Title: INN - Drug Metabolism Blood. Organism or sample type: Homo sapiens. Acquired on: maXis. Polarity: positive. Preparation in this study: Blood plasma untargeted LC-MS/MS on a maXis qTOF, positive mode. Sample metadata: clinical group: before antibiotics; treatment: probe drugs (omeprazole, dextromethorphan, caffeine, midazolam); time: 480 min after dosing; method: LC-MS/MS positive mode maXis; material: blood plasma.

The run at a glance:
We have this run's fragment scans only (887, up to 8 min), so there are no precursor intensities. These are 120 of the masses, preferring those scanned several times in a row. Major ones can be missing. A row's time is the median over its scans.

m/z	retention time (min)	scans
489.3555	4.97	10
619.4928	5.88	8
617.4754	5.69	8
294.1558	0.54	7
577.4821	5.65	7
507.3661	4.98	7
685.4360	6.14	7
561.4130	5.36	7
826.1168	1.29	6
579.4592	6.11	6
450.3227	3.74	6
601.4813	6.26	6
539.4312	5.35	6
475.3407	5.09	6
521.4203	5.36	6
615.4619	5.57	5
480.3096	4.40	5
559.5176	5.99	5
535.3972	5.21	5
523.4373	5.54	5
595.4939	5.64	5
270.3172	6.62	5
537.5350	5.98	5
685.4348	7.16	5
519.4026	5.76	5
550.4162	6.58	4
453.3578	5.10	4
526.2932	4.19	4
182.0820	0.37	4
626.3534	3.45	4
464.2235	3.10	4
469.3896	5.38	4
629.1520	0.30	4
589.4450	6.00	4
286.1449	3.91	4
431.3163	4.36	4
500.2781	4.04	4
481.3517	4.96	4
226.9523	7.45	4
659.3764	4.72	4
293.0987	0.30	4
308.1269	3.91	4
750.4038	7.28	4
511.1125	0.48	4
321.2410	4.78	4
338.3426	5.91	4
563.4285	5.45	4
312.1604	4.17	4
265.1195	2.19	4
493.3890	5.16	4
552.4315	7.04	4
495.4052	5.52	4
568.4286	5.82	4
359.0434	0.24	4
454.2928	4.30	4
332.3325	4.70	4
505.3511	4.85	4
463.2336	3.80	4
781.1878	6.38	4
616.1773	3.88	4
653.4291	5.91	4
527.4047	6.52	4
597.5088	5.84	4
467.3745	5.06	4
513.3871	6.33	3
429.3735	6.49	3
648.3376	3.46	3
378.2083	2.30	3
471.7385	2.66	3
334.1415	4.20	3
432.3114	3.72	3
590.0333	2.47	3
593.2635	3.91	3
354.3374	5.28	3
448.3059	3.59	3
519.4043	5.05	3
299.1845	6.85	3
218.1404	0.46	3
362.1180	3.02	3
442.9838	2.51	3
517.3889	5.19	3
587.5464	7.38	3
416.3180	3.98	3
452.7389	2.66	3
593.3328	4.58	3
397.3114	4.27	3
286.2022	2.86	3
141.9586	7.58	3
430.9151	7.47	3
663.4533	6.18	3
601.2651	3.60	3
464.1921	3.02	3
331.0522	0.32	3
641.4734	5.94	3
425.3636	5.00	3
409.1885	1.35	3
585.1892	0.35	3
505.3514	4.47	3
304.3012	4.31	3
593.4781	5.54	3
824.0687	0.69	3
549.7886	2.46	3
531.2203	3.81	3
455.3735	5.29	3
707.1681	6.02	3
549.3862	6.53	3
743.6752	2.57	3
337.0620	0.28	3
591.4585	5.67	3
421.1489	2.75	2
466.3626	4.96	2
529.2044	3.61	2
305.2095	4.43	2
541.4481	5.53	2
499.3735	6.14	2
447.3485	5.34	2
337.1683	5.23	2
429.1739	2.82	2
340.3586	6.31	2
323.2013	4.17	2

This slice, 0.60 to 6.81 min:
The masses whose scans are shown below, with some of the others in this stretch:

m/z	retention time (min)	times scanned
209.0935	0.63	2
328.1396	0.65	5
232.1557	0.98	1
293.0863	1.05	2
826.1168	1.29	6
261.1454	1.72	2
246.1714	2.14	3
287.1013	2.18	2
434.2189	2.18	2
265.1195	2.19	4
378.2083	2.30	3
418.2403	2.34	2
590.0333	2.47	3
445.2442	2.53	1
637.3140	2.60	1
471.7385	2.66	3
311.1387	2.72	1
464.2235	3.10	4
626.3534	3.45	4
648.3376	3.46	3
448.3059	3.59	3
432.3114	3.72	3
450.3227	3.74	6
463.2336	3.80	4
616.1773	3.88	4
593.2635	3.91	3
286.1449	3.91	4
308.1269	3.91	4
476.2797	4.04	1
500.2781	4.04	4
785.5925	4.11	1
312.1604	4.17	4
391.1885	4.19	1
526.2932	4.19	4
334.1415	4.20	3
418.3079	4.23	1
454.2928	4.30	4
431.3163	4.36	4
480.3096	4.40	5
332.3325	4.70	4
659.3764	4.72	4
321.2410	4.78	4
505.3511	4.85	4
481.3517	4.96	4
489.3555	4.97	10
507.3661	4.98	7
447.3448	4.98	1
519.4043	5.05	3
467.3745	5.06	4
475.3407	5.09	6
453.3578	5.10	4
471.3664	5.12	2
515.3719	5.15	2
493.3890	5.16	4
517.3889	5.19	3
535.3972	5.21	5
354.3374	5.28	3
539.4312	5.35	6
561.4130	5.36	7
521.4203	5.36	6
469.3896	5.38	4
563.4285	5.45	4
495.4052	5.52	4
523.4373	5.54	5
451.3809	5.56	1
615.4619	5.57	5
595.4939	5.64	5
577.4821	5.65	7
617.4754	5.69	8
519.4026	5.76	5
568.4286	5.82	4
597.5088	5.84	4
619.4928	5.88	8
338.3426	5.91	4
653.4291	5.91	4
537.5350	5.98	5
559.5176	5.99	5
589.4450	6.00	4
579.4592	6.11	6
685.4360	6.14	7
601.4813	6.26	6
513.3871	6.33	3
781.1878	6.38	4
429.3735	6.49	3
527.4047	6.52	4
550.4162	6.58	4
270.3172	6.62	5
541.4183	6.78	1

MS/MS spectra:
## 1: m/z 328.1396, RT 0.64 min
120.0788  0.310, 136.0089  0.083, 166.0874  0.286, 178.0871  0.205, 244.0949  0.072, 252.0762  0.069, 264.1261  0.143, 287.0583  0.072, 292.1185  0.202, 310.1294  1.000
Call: Likely formula C15H21NO7 ([M+H]+, ion C15H22NO7+). Confidence 0.94.
Peak formulas, by exact mass: 310.1294 C15H20NO6+ (loss of H2O) | 292.1185 C15H18NO5+ (loss of 2 H2O) | 264.1261 C14H18NO4+ (loss of CH2O2 + H2O) | 178.0871 C10H12NO2+ (loss of C5H10O5) | 166.0874 C9H12NO2+ (loss of C6H10O5)

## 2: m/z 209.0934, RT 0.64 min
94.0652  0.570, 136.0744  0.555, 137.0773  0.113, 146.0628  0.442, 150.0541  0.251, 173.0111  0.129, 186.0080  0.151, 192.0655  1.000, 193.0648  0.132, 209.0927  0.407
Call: [M+H]+ of C10H12N2O3: Kynurenine, Nc1ccccc1C(=O)CC(N)C(=O)O. Confidence 0.94.
Ranked candidates for C10H12N2O3 [M+H]+: Kynurenine, Nc1ccccc1C(=O)CC(N)C(=O)O: 94% | not listed: 6%
Peak formulas, by exact mass: 209.0927 C10H13N2O3+ precursor | 192.0655 C10H10NO3+ (loss of NH3) | 150.0541 C8H8NO2+ (loss of C2H5NO) | 136.0744 C8H10NO+ (loss of C2H3NO2) | 94.0652 C6H8N+ (loss of C4H5NO3)

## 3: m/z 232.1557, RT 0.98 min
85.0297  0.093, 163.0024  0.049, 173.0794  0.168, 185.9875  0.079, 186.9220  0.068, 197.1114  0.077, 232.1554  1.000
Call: Best ion formula, uncertain: C11H22NO4+.

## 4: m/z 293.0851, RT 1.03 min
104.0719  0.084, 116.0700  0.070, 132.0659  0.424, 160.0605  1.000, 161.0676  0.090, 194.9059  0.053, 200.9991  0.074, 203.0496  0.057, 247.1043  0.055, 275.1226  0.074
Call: Small ions: 116.0700 C5H10NO2+, 104.0719 C4H10NO2+.

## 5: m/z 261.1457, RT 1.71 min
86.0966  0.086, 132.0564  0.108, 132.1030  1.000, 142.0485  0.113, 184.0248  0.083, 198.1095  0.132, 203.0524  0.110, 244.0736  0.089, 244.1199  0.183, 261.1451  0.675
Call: Tentatively 2-[[(4S)-4-amino-4-carboxybutanoyl]amino]hexanoic acid, CCCCC(NC(=O)CCC(N)C(=O)O)C(=O)O or a related isomer (C11H20N2O5, [M+H]+). Confidence 0.52.
Peak formulas, by exact mass: 261.1451 C11H21N2O5+ precursor | 244.1199 C11H18NO5+ (loss of NH3) | 142.0485 C6H8NO3+ (loss of C5H13NO2) | 132.1030 C6H14NO2+ (loss of C5H7NO3) | 86.0966 C5H12N+ (loss of C6H9NO5)

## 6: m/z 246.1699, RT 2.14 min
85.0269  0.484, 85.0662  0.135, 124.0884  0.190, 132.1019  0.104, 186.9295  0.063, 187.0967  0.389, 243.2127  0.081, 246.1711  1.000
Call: Ion formula C12H24NO4+; adduct and structure open. Confidence 0.99.
Peak formulas, by exact mass: 246.1711 C12H24NO4+ precursor | 187.0967 C9H15O4+ (loss of C3H9N) | 132.1019 C6H14NO2+ (loss of C6H10O2) | 85.0662 C5H9O+ (loss of C7H15NO3) | 85.0269 C4H5O2+ (loss of C8H19NO2)

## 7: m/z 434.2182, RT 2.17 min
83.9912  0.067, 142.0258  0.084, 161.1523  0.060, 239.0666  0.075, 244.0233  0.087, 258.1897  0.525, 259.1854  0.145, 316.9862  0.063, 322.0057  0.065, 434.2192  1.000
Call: Ion formula C23H32NO7+; adduct and structure open. This scan alone may not settle the call.

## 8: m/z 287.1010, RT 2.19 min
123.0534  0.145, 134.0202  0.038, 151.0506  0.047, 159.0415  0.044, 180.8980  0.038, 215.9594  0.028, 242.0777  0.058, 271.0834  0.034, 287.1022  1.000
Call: Best ion formula, uncertain: C13H16N2NaO4+. Confidence 0.62.
Ranked candidates for C13H16N2O4 [M+Na]+: Phenylacetylglutamine, NC(=O)CCC(NC(=O)Cc1ccccc1)C(=O)O: 30% | not listed: 70%
Peak formulas, by exact mass: 287.1022 C13H16N2NaO4+ precursor | 242.0777 C12H13NNaO3+ (loss of CH3NO) | 134.0202 C5H5NNaO2+ (loss of C8H11NO2) | 123.0534 C4H8N2NaO+ (loss of C9H8O3)

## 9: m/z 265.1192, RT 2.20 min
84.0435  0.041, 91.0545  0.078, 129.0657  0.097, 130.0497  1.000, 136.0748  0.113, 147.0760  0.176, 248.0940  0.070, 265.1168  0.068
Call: Level 2: Phenylacetylglutamine | C13H16N2O4 | [M+H]+ | NC(=O)CCC(NC(=O)Cc1ccccc1)C(=O)O Stereochemistry is not determined.
Peak formulas, by exact mass: 265.1168 C13H17N2O4+ precursor | 248.0940 C13H14NO4+ (loss of NH3) | 147.0760 C5H11N2O3+ (loss of C8H6O) | 136.0748 C8H10NO+ (loss of C5H7NO3) | 130.0497 C5H8NO3+ (loss of C8H9NO) | 129.0657 C5H9N2O2+ (loss of C8H8O2) | 91.0545 C7H7+ benzyl/tropylium | 84.0435 C4H6NO+ (loss of C9H11NO3)

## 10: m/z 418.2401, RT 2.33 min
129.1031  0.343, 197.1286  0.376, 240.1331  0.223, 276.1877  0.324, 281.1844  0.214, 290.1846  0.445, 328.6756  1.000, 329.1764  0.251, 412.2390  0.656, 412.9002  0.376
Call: Unassigned.

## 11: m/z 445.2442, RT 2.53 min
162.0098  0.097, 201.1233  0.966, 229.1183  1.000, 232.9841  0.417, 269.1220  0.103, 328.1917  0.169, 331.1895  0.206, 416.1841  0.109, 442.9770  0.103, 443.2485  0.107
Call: No confident match or formula.

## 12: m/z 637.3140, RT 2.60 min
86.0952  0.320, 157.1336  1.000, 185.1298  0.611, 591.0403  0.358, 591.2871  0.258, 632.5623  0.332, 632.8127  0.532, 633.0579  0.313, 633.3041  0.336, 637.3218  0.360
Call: Small ions: 86.0952 C5H12N+. Commonly read as 86.0952 (leucine or isoleucine immonium), though other structures fit.

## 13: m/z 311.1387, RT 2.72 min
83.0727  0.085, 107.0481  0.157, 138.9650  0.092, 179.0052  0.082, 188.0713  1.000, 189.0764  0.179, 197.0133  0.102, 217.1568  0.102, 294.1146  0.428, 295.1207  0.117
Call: Formula candidates: C10H23N4O5S+, score 0.10. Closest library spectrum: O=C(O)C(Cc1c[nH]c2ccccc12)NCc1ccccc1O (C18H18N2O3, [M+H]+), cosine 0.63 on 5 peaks; too weak to name it.

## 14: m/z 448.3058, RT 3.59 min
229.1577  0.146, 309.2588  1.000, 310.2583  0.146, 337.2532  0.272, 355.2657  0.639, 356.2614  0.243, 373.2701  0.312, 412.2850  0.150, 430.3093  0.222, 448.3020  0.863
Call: Ion formula C26H42NO5+; adduct and structure open. Confidence 0.92.
Peak formulas, by exact mass: 448.3020 C26H42NO5+ precursor | 412.2850 C26H38NO3+ (loss of 2 H2O) | 373.2701 C24H37O3+ (loss of C2H5NO2) | 356.2614 C23H34NO2+ (loss of C3H8O3) | 355.2657 C24H35O2+ (loss of C2H7NO3) | 337.2532 C24H33O+ | 309.2588 C23H33+ (loss of C3H9NO5) | 229.1577 C16H21O+

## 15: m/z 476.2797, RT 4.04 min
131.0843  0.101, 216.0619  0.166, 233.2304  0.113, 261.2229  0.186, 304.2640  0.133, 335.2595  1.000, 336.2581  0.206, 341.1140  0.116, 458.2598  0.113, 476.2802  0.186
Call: Lipid: LPE 18:3 (C23H42NO7P, [M+H]+).
Peak formulas, by exact mass: 476.2802 C23H43NO7P+ precursor | 335.2595 C21H35O3+ (loss of C2H8NO4P) | 304.2640 C20H34NO+ (loss of C3H9O6P) | 261.2229 C18H29O+ | 216.0619 C5H15NO6P+ | 131.0843 C10H11+

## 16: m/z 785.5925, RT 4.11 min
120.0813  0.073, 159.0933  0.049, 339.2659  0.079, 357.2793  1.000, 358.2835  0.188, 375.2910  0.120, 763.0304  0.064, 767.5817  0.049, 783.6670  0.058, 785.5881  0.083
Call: Ion formula C48H81O8+; adduct and structure open. Confidence 0.99. Likely class: Steroids and steroid derivatives.
Peak formulas, by exact mass: 785.5881 C48H81O8+ precursor | 767.5817 C48H79O7+ (loss of H2O) | 375.2910 C24H39O3+ | 357.2793 C24H37O2+ | 339.2659 C24H35O+

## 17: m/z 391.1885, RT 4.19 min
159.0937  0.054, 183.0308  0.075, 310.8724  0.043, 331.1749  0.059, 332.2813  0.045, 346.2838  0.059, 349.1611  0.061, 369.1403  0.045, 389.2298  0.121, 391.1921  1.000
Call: Best ion formula, uncertain: C23H28NaO4+. This ion alone may not settle the call.

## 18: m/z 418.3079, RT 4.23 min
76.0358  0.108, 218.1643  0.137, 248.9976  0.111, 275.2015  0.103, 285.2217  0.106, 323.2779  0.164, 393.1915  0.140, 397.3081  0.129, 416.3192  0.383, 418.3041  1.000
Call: No annotation.

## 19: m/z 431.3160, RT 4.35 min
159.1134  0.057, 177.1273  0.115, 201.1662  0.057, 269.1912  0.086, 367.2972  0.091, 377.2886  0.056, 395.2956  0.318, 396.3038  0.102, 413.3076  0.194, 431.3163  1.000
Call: [M+H]+ of C27H42O4; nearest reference CC(CCCC(C)C1CCC2C3C(O)CC4=CC(=O)CCC4(C)C3CCC12C)C(=O)O, or a close isomer.
Peak formulas, by exact mass: 431.3163 C27H43O4+ precursor | 413.3076 C27H41O3+ (loss of H2O) | 395.2956 C27H39O2+ (loss of 2 H2O) | 377.2886 C27H37O+ (loss of 3 H2O) | 367.2972 C26H39O+ (loss of CH2O2 + H2O) | 269.1912 C19H25O+ (loss of C8H18O3) | 201.1662 C15H21+ | 177.1273 C12H17O+

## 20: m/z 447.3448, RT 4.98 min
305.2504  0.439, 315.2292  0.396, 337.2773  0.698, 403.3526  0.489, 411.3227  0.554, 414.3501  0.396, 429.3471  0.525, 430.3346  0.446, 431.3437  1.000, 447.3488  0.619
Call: Best ion formula, uncertain: C28H47O4+. This scan alone may not settle the call. Some main peaks are unassigned, so the spectrum may be mixed.

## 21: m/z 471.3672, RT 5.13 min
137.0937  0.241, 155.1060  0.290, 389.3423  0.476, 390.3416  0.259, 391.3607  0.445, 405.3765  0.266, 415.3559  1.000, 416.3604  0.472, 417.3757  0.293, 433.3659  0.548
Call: Best ion formula, uncertain: C27H51O6+. This ion alone may not settle the call. Some main peaks are unassigned, so the spectrum may be mixed.

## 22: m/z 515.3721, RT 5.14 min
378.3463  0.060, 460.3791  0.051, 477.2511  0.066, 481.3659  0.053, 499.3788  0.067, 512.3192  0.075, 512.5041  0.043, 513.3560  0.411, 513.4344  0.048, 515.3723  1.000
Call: Best ion formula, uncertain: C30H52NaO5+. This ion alone may not settle the call.

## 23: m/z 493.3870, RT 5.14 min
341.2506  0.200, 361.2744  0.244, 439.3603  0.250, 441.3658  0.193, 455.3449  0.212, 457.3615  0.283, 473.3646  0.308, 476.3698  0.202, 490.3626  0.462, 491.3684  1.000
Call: Best ion formula, uncertain: C30H53O5+. This scan alone may not settle the call.

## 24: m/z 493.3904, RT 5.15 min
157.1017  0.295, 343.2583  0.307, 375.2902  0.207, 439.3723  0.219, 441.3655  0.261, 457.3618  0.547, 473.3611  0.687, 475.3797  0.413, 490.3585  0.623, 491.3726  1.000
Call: Best ion formula, uncertain: C30H53O5+. This scan alone may not settle the call.

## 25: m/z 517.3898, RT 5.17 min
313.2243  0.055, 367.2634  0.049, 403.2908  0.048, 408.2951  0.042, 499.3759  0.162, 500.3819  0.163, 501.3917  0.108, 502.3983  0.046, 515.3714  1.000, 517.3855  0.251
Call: Best ion formula, uncertain: C32H53O5+. This scan alone may not settle the call.

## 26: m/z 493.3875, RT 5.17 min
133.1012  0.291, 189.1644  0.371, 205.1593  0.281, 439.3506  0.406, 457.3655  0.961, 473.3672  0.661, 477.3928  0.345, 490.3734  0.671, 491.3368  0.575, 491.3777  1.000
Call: Best ion formula, uncertain: C30H53O5+. This scan alone may not settle the call.

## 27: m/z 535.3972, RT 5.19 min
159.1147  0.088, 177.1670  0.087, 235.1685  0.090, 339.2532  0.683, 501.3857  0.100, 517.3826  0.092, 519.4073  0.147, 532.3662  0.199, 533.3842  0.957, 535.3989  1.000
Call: Best ion formula, uncertain: C32H55O6+. This scan alone may not settle the call.

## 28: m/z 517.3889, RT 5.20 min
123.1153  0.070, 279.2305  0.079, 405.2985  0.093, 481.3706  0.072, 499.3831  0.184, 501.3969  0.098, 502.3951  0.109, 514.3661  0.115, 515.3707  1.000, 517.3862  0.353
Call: Best ion formula, uncertain: C32H53O5+. This scan alone may not settle the call.

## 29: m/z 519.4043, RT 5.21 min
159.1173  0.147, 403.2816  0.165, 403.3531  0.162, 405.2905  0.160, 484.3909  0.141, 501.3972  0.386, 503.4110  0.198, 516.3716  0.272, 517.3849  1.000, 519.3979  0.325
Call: Best ion formula, uncertain: C32H55O5+. This scan alone may not settle the call.

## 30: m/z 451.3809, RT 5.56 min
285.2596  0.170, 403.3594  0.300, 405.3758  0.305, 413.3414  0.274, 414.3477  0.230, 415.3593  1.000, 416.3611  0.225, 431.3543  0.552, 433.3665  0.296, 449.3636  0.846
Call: Best ion formula, uncertain: C28H51O4+. Confidence 0.85.
Peak formulas, by exact mass: 433.3665 C28H49O3+ (loss of H2O) | 415.3593 C28H47O2+ (loss of 2 H2O) | 405.3758 C27H49O2+ (loss of CH2O2) | 403.3594 C27H47O2+ (loss of CH4O2)

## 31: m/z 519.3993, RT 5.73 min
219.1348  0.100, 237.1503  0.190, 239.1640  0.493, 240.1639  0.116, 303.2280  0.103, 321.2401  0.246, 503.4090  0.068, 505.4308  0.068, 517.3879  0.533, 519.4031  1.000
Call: Formula candidates: C27H55N2O7+, score 0.26.

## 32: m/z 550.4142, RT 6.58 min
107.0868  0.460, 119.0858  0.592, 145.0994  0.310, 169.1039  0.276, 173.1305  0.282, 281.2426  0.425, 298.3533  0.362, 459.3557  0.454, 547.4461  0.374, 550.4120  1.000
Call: Best ion formula, uncertain: C32H56NO6+.

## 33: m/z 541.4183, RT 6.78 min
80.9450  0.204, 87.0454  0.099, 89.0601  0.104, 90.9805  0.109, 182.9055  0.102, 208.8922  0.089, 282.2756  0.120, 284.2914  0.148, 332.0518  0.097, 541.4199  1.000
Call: Small ions: 89.0601 C4H9O2+, 87.0454 C4H7O2+. Commonly read as 89.0601 (polyethylene glycol unit), though other structures fit.

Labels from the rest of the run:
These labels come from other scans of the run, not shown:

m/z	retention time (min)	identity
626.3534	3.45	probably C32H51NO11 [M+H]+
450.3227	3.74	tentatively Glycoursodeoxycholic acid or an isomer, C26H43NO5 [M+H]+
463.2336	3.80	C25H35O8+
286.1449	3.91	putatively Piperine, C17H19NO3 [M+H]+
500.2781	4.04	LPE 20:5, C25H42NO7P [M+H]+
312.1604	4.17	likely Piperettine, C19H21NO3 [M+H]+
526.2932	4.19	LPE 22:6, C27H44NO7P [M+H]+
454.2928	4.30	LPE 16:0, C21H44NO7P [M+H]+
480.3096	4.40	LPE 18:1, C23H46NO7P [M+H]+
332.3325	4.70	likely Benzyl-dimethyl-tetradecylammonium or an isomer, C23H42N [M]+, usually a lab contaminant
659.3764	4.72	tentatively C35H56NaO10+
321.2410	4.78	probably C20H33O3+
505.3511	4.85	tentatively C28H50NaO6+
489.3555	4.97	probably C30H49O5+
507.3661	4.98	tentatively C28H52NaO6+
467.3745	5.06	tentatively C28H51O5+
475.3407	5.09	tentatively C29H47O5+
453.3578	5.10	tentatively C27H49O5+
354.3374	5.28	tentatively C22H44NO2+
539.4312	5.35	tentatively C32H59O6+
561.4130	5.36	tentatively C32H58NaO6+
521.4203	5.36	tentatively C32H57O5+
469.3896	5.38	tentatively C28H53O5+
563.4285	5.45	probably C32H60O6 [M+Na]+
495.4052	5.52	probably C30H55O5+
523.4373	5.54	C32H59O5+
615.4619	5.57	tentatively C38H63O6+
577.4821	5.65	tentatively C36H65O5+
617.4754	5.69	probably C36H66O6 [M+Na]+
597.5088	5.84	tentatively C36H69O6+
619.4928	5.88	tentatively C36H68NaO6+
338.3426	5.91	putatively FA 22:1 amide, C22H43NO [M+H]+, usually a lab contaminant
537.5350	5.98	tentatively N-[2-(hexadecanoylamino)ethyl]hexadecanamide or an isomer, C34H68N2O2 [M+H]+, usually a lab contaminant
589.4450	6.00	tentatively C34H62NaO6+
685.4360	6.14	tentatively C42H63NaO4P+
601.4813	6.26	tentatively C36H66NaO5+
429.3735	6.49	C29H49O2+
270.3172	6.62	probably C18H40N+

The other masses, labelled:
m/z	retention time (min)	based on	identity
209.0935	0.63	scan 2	Kynurenine, C10H12N2O3 [M+H]+
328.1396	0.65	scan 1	probably C15H21NO7 [M+H]+
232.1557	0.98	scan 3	tentatively C11H22NO4+
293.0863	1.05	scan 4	not assigned
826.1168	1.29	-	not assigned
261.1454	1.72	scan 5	tentatively 2-[[(4S)-4-amino-4-carboxybutanoyl]amino]hexanoic acid or an isomer, C11H20N2O5 [M+H]+
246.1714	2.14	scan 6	C12H24NO4+
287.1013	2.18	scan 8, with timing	probably [M+Na]+ of the molecule that gives 265.1195 (putatively Phenylacetylglutamine)
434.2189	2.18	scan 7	probably C23H32NO7+
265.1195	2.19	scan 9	putatively Phenylacetylglutamine, C13H16N2O4 [M+H]+
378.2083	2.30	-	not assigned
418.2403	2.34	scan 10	not assigned
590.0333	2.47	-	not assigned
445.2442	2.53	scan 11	not assigned
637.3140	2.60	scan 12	not assigned
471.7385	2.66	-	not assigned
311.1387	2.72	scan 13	not assigned
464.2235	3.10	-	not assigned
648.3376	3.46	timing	probably [M+Na]+ of the molecule that gives 626.3534 (C32H51NO11)
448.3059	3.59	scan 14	C26H42NO5+
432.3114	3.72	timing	probably [M+H-H2O]+ of the molecule that gives 450.3227 (tentatively Glycoursodeoxycholic acid or an isomer)
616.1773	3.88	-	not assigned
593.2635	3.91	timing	probably [2M+Na]+ of the molecule that gives 286.1449 (putatively Piperine)
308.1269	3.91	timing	probably [M+Na]+ of the molecule that gives 286.1449 (putatively Piperine)
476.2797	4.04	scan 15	LPE 18:3, C23H42NO7P [M+H]+
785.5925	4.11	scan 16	C48H81O8+
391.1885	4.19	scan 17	tentatively C23H28NaO4+
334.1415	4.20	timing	probably [M+Na]+ of the molecule that gives 312.1604 (likely Piperettine)
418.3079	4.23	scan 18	not assigned
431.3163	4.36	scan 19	tentatively CC(CCCC(C)C1CCC2C3C(O)CC4=CC(=O)CCC4(C)C3CCC12C)C(=O)O or an isomer, C27H42O4 [M+H]+
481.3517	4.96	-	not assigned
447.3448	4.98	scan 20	tentatively C28H47O4+ (the spectrum may be mixed)
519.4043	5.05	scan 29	tentatively C32H55O5+
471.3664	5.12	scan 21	tentatively C27H51O6+ (the spectrum may be mixed)
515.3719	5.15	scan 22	tentatively C30H52NaO5+
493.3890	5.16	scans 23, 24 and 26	tentatively C30H53O5+
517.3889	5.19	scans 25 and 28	tentatively C32H53O5+
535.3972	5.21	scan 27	tentatively C32H55O6+
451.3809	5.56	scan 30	tentatively C28H51O4+
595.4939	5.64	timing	probably [M+H]+ of the molecule that gives 617.4754 (C36H66O6)
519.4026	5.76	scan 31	not assigned
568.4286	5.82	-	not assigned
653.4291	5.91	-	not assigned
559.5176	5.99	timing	probably [M+Na]+ of the molecule that gives 537.5350 (tentatively N-[2-(hexadecanoylamino)ethyl]hexadecanamide or an isomer), usually a lab contaminant
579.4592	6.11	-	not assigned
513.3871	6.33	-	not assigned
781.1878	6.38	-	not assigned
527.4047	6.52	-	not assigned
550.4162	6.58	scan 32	tentatively C32H56NO6+
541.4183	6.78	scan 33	not assigned

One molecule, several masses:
- At 2.19 min, 2 masses probably come from one molecule, putatively Phenylacetylglutamine (C13H16N2O4): 265.1195 [M+H]+ and 287.1013 [M+Na]+.
- At 3.45 min, 2 masses probably come from one molecule, C32H51NO11: 626.3534 [M+H]+ and 648.3376 [M+Na]+.
- At 3.74 min, 2 masses probably come from one molecule, tentatively Glycoursodeoxycholic acid or an isomer (C26H43NO5): 450.3227 [M+H]+ and 432.3114 [M+H-H2O]+.
- At 3.91 min, 3 masses probably come from one molecule, putatively Piperine (C17H19NO3): 286.1449 [M+H]+, 308.1269 [M+Na]+ and 593.2635 [2M+Na]+.
- At 4.17 min, 2 masses probably come from one molecule, likely Piperettine (C19H21NO3): 312.1604 [M+H]+ and 334.1415 [M+Na]+.
- At 5.69 min, 2 masses probably come from one molecule, C36H66O6: 617.4754 [M+Na]+ and 595.4939 [M+H]+.
- At 5.98 min, 2 masses probably come from one molecule, tentatively N-[2-(hexadecanoylamino)ethyl]hexadecanamide or an isomer (C34H68N2O2), usually a lab contaminant: 537.5350 [M+H]+ and 559.5176 [M+Na]+.